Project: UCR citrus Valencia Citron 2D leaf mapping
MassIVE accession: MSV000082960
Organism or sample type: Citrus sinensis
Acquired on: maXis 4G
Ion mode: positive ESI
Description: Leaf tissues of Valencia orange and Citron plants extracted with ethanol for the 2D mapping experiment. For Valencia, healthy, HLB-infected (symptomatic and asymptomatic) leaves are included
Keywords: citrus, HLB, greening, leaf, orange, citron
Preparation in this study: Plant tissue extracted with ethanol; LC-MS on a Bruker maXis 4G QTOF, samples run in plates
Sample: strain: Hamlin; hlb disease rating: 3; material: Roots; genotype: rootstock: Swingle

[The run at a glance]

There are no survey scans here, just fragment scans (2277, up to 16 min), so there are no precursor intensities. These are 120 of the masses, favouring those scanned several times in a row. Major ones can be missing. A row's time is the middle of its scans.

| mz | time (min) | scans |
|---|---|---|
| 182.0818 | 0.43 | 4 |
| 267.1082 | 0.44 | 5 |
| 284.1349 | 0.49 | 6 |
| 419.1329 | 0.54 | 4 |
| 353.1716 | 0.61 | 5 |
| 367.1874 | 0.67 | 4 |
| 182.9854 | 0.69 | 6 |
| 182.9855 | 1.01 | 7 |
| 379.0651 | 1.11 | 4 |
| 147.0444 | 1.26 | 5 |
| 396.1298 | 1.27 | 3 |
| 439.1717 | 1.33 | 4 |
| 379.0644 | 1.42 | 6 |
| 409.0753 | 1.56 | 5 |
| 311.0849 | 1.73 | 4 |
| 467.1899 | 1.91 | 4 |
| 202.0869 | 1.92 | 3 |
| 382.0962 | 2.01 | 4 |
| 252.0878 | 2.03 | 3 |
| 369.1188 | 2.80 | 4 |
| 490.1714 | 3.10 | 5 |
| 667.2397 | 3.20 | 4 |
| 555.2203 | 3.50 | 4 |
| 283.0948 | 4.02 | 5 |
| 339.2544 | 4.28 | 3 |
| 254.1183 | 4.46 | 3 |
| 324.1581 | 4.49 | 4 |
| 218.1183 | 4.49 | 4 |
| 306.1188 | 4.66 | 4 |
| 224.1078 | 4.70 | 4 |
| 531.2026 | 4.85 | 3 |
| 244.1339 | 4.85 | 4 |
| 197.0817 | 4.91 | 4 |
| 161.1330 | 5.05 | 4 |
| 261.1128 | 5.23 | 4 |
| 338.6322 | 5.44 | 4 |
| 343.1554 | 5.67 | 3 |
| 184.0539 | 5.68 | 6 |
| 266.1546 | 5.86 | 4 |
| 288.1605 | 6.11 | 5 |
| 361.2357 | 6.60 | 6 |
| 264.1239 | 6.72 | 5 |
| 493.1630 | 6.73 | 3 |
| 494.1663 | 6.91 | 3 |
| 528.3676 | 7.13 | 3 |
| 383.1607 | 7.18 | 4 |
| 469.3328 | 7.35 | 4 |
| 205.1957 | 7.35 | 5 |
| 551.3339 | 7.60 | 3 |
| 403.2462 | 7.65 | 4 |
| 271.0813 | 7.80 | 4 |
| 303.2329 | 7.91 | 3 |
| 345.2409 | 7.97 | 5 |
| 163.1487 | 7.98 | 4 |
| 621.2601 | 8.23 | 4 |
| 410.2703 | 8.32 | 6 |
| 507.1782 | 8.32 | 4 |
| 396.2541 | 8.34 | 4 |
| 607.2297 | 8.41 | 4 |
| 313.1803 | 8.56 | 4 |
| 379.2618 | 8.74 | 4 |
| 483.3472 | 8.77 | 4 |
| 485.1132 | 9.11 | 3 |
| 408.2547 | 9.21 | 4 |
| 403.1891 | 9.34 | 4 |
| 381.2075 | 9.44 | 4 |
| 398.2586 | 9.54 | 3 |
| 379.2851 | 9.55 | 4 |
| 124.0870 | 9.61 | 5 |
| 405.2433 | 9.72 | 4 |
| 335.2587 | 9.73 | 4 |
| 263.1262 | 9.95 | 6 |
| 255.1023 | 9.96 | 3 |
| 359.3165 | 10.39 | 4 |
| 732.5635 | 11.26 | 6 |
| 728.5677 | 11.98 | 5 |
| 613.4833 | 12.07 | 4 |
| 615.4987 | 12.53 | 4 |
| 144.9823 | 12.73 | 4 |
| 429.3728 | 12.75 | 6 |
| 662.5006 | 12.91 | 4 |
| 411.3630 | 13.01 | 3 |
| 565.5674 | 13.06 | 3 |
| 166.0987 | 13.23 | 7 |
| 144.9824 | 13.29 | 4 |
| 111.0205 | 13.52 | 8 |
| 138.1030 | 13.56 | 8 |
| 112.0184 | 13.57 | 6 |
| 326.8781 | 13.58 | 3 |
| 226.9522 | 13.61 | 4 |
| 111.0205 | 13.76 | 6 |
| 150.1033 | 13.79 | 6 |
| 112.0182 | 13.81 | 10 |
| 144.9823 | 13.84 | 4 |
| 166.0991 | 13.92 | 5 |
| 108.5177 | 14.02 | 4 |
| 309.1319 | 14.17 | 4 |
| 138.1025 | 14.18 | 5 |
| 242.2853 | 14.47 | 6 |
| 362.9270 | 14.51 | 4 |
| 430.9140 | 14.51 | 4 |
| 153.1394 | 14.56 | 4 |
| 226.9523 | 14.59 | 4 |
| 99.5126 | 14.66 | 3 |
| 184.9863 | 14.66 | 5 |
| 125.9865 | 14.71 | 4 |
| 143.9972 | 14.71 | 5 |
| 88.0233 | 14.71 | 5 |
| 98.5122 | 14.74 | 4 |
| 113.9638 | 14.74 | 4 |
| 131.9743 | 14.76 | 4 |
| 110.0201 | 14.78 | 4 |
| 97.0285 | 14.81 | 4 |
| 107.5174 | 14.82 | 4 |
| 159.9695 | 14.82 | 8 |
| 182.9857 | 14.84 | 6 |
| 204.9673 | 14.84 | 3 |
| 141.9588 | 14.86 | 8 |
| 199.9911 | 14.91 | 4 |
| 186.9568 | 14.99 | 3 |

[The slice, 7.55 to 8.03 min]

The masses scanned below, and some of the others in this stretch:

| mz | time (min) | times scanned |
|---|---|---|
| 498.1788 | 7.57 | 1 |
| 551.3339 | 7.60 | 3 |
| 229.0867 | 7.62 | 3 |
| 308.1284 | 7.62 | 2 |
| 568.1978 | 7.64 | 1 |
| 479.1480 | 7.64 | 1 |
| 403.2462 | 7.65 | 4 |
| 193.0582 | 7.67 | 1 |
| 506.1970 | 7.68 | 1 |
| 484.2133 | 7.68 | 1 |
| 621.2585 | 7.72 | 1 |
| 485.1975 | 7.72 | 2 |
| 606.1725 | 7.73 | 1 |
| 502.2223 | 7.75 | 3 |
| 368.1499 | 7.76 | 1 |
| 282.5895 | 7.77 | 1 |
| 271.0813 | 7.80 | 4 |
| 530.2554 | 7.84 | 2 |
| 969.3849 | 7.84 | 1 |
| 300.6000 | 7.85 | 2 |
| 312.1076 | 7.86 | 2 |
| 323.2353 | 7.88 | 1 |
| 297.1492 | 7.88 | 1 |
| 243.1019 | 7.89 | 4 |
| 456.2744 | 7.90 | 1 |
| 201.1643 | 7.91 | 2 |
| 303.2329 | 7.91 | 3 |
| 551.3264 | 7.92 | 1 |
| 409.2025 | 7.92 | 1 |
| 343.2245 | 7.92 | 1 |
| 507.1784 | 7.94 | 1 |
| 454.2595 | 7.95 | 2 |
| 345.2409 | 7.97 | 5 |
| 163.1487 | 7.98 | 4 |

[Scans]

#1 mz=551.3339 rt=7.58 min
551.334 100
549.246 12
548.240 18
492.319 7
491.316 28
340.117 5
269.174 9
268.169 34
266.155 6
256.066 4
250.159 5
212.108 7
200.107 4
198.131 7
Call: Ion formula C32H48NaO6+; adduct and structure open. This scan alone may not settle the call.

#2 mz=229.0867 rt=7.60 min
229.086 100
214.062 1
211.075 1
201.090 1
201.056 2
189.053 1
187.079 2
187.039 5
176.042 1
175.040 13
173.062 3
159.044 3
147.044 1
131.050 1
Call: C14H13O3+; most likely C14H12O3 as [M+H]+. No structure assigned. This scan alone may not settle the call.
Ranked candidates for C14H12O3 [M+H]+:
Seselin, CC1(C)C=Cc2c(ccc3ccc(=O)oc23)O1, p=0.08
angenomalin, C=C(C)C1Cc2c(ccc3ccc(=O)oc23)O1, p=0.07
not listed, p=0.85
Fragment ions:
131.050 C9H7O+ (loss of C5H6O2)
147.044 C9H7O2+ (loss of C5H6O)
159.044 C10H7O2+ (loss of C4H6O)
175.040 C10H7O3+ (loss of C4H6)
187.039 C11H7O3+ (loss of C3H6)
229.086 C14H13O3+ precursor

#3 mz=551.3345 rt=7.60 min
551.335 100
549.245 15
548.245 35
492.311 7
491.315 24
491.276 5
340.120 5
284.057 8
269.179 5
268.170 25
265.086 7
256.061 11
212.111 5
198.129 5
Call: Ion formula C32H48NaO6+; adduct and structure open. This scan alone may not settle the call.

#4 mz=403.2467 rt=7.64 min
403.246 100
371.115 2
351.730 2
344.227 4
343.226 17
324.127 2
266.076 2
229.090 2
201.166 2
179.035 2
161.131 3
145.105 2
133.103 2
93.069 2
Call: C22H36NaO5+; most likely C22H36O5 as [M+Na]+. No structure assigned.
Fragment ions:
93.069 C7H9+
179.035 C9H7O4+
343.226 C22H31O3+
403.246 C22H36NaO5+ precursor

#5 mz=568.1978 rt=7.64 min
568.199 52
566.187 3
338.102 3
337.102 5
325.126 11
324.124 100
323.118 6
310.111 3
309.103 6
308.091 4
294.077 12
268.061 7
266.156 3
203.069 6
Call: Tentatively Cn1c2c(OC3c4c(ccc5ccc(=O)oc45)OC(C)(C)C3O)cccc2c(=O)c2c(O)cc3c(c21)C=CC(C)(C)O3 (C33H29NO8, [M+H]+). Likely class: Quinolines and derivatives.
Ranked candidates for C33H29NO8 [M+H]+:
Cn1c2c(OC3c4c(ccc5ccc(=O)oc45)OC(C)(C)C3O)cccc2c(=O)c2c(O)cc3c(c21)C=CC(C)(C)O3, p=0.61
not listed, p=0.39
Fragment ions:
268.061 C15H10NO4+
294.077 C17H12NO4+
324.124 C19H18NO4+
568.199 C33H30NO8+ precursor

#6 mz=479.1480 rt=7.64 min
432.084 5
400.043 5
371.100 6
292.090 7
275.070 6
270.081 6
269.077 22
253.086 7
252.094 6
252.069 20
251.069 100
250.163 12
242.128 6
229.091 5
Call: Ion formula C28H24NaO6+; adduct and structure open. This scan alone may not settle the call.
Fragment ions:
251.069 C14H12NaO3+
253.086 C16H13O3+

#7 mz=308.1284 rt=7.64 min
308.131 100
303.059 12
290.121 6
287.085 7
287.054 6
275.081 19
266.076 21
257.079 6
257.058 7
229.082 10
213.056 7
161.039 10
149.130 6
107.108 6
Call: No confident formula. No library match.

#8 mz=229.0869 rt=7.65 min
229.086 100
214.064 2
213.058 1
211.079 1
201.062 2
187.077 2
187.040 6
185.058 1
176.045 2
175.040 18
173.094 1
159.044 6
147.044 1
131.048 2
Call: C14H13O3+; most likely C14H12O3 as [M+H]+. No structure assigned. Likely class: Coumarins and derivatives. This scan alone may not settle the call.
Ranked candidates for C14H12O3 [M+H]+:
Seselin, CC1(C)C=Cc2c(ccc3ccc(=O)oc23)O1, p=0.08
angenomalin, C=C(C)C1Cc2c(ccc3ccc(=O)oc23)O1, p=0.07
not listed, p=0.85
Fragment ions:
147.044 C9H7O2+ (loss of C5H6O)
159.044 C10H7O2+ (loss of C4H6O)
175.040 C10H7O3+ (loss of C4H6)
229.086 C14H13O3+ precursor

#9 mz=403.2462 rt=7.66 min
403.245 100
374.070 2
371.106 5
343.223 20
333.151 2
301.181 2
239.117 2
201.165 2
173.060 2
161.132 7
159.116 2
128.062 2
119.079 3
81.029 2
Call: Ion formula probably C22H36NaO5+.

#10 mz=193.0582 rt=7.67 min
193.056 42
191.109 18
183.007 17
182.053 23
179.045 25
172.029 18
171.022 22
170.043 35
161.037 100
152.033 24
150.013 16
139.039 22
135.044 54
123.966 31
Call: Low-mass fragments fit 139.039 C7H7O3+. No confident formula. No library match.

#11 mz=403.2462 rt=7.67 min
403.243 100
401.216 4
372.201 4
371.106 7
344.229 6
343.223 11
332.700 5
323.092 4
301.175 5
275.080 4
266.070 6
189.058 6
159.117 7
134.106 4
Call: Precursor loses C2H4O2 to 343.223. Low-mass fragments fit 159.117 C12H15+. No confident formula. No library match.

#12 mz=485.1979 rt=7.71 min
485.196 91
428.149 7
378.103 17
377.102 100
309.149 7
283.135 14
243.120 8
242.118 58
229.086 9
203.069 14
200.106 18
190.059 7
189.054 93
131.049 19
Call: C30H29O6+; most likely C30H28O6 as [M+H]+. No structure assigned. This scan alone may not settle the call.
Fragment ions:
131.049 C9H7O+
189.054 C11H9O3+
229.086 C14H13O3+
309.149 C20H21O3+
377.102 C22H17O6+
485.196 C30H29O6+ precursor

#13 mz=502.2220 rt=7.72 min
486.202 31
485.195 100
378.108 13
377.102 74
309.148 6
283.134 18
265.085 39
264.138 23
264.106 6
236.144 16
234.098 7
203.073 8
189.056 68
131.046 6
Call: Elutes with scan 12, and the two masses fit one molecule, C30H28O6, as [M+H]+ there and [M+NH4]+ here. The ion is then C30H32NO6+.
Fragment ions:
189.056 C11H9O3+
234.098 C9H16NO6+
236.144 C17H18N+
264.138 C18H18NO+
283.134 C18H19O3+
377.102 C22H17O6+
485.195 C30H29O6+ (loss of NH3)

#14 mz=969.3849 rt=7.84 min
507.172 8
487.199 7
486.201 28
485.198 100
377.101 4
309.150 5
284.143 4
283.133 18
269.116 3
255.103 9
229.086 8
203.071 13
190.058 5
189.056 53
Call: Ion formula probably C60H57O12+. This ion alone may not settle the call.
Fragment ions:
203.071 C12H11O3+
229.086 C14H13O3+
283.133 C18H19O3+
485.198 C30H29O6+

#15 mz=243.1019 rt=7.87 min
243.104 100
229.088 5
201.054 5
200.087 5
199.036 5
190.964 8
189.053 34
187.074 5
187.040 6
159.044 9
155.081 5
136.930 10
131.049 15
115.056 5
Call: Precursor loses C3H6 to 201.054, C4H8 to 187.040. No confident formula. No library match.

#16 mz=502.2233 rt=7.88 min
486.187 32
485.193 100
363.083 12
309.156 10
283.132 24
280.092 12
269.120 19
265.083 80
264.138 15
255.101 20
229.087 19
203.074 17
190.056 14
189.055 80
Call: Comes out with scan 12, and together they fit one molecule, C30H28O6, as [M+H]+ there and [M+NH4]+ here. The ion is then C30H32NO6+.

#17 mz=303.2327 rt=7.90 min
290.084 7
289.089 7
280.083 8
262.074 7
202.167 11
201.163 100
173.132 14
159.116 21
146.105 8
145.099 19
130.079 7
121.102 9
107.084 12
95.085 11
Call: Ion formula C20H31O2+; adduct and structure open.
Fragment ions:
95.085 C7H11+
121.102 C9H13+
173.132 C13H17+
201.163 C15H21+

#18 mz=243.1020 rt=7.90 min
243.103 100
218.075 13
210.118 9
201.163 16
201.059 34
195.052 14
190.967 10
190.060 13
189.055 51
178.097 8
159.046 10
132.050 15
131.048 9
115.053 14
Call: Ion formula probably C15H15O3+.

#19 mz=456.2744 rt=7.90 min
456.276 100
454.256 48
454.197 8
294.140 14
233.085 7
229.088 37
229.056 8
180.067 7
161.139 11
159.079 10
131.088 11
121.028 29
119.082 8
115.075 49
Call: Low-mass fragments fit 121.028 C7H5O2+, 119.082 C4H11N2O2+. No confident formula. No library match.

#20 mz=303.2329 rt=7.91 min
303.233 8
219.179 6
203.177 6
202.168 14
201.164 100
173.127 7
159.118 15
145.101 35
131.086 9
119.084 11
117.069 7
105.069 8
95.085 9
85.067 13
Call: Ion formula C20H31O2+; adduct and structure open. This scan alone may not settle the call.
Fragment ions:
95.085 C7H11+
105.069 C8H9+
131.086 C10H11+
145.101 C11H13+
159.118 C12H15+
201.164 C15H21+
303.233 C20H31O2+ precursor

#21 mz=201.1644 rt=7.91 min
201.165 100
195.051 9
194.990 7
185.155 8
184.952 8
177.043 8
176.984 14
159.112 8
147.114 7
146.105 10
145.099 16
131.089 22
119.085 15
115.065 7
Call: Ion formula probably C15H21+.

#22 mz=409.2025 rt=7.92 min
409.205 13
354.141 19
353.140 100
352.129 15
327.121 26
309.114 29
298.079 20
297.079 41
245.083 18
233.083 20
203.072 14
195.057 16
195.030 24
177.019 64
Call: [M+H]+ of C25H28O5; a weak lead is 6,8-Diprenylnaringenin, CC(C)=CCc1c(O)c(CC=C(C)C)c2c(c1O)C(=O)CC(c1ccc(O)cc1)O2 or something close to it.

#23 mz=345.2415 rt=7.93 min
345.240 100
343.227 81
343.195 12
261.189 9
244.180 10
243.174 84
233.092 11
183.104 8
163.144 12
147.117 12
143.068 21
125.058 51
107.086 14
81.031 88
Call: C20H34NaO3+; most likely C20H34O3 as [M+Na]+. No structure assigned. This scan alone may not settle the call.
Ranked candidates for C20H34O3 [M+Na]+:
CC(C)CC(=O)OC1CC2(C)OC(C)(C)C1CC1C(C)CCC12, p=0.09
CC1=CCC2(C)CCC(O)(C(C)C)C2C(OC(=O)CC(C)C)C1, p=0.04
CCC(C)C(=O)OC(C)(C)C12CC3CC(C1)C(C(C)(C)O)(C3)C2, p=0.03
not listed, p=0.84
Fragment ions:
81.031 C3H6NaO+
107.086 C8H11+
125.058 C5H10NaO2+
143.068 C5H12NaO3+
147.117 C11H15+
243.174 C17H23O+
345.240 C20H34NaO3+ precursor

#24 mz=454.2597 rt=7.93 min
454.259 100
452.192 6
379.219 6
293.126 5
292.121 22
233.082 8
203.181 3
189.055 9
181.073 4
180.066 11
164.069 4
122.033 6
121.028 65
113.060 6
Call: Ion formula probably C27H36NO5+.
Fragment ions:
113.060 C6H9O2+
121.028 C7H5O2+
180.066 C9H10NO3+
189.055 C11H9O3+
233.082 C13H13O4+
454.259 C27H36NO5+ precursor

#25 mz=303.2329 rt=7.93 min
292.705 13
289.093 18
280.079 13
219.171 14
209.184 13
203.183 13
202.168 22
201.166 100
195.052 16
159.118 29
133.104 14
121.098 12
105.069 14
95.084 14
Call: Ion formula probably C20H31O2+. Much of the strong signal is not assigned to this ion.

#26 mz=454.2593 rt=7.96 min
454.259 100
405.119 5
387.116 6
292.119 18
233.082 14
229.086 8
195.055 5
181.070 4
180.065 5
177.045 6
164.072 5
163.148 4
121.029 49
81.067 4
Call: Low-mass fragments fit 163.148 C12H19+. No confident formula. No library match.

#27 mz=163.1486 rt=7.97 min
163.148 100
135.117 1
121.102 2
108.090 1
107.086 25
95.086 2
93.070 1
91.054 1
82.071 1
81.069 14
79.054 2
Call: Ion formula C12H19+; adduct and structure open.
Fragment ions:
79.054 C6H7+ (loss of C6H12)
81.069 C6H9+ (loss of C6H10)
93.070 C7H9+ (loss of C5H10)
95.086 C7H11+ (loss of C5H8)
107.086 C8H11+ (loss of C4H8)
135.117 C10H15+ (loss of C2H4)
163.148 C12H19+ precursor

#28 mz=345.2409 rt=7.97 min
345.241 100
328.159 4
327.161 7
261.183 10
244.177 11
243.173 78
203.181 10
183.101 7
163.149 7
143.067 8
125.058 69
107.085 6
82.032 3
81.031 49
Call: C20H34NaO3+; most likely C20H34O3 as [M+Na]+. No structure assigned.
Ranked candidates for C20H34O3 [M+Na]+:
CC(C)CC(=O)OC1CC2(C)OC(C)(C)C1CC1C(C)CCC12, p=0.11
CC1=CCC2(C)CCC(O)(C(C)C)C2C(OC(=O)CC(C)C)C1, p=0.05
CCC(C)C(=O)OC(C)(C)C12CC3CC(C1)C(C(C)(C)O)(C3)C2, p=0.04
not listed, p=0.80
Fragment ions:
81.031 C3H6NaO+
125.058 C5H10NaO2+
143.067 C5H12NaO3+
163.149 C12H19+
183.101 C10H15O3+
243.173 C15H24NaO+
261.183 C15H26NaO2+ (loss of C5H8O)
345.241 C20H34NaO3+ precursor

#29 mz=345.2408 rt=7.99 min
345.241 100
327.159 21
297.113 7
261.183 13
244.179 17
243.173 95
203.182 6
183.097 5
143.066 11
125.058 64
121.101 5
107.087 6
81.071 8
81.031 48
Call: C20H34NaO3+; most likely C20H34O3 as [M+Na]+. No structure assigned. This scan alone may not settle the call.
Ranked candidates for C20H34O3 [M+Na]+:
CC(C)CC(=O)OC1CC2(C)OC(C)(C)C1CC1C(C)CCC12, p=0.09
CC1=CCC2(C)CCC(O)(C(C)C)C2C(OC(=O)CC(C)C)C1, p=0.04
CCC(C)C(=O)OC(C)(C)C12CC3CC(C1)C(C(C)(C)O)(C3)C2, p=0.03
not listed, p=0.84
Fragment ions:
81.031 C3H6NaO+
81.071 C6H9+
121.101 C9H13+
125.058 C5H10NaO2+
243.173 C15H24NaO+
261.183 C15H26NaO2+ (loss of C5H8O)
345.241 C20H34NaO3+ precursor

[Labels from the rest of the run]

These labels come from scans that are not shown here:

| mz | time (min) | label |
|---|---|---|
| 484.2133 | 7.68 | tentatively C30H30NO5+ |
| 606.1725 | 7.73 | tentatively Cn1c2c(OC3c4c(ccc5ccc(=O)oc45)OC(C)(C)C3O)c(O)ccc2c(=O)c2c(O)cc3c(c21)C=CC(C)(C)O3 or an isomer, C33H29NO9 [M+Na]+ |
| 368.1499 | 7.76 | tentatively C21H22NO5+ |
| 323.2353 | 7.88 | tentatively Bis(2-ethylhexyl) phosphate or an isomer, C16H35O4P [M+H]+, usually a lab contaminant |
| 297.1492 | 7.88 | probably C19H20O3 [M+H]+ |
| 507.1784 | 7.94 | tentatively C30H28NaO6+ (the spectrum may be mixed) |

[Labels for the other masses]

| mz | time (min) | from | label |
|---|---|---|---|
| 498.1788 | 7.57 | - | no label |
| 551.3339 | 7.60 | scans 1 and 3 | probably C32H48NaO6+ |
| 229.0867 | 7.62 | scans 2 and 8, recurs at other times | probably C14H12O3 [M+H]+ (perhaps background, or a peak's tail) |
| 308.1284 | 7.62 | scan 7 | no label |
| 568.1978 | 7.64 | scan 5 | tentatively Cn1c2c(OC3c4c(ccc5ccc(=O)oc45)OC(C)(C)C3O)cccc2c(=O)c2c(O)cc3c(c21)C=CC(C)(C)O3, C33H29NO8 [M+H]+ |
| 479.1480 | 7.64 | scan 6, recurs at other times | probably C28H24NaO6+ (perhaps background, or a peak's tail) |
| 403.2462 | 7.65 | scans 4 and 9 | probably C22H36O5 [M+Na]+ |
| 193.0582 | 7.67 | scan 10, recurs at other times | no label (perhaps background, or a peak's tail) |
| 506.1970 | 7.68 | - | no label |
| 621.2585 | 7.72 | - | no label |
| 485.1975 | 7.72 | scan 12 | probably C30H28O6 [M+H]+ |
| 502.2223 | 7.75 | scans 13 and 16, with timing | probably [M+NH4]+ of the molecule that gives 485.1975 (C30H28O6) |
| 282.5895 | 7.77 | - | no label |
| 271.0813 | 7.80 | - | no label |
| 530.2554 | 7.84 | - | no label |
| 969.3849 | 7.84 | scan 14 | tentatively C60H57O12+ |
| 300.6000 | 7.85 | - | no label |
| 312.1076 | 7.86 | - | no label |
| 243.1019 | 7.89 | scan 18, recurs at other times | tentatively C15H15O3+ (perhaps background, or a peak's tail) |
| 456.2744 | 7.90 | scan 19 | no label |
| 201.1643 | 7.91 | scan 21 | tentatively C15H21+ |
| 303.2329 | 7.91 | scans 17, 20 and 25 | C20H31O2+ |
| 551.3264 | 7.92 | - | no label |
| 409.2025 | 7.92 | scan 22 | tentatively 6,8-Diprenylnaringenin or an isomer, C25H28O5 [M+H]+ |
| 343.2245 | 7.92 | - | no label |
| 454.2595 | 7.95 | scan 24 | tentatively C27H36NO5+ |
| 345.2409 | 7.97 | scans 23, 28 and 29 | probably C20H34O3 [M+Na]+ |
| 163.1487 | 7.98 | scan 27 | C12H19+ |

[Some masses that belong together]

- At 7.72 min, 2 masses probably come from one molecule, C30H28O6: 485.1975 [M+H]+ and 502.2223 [M+NH4]+.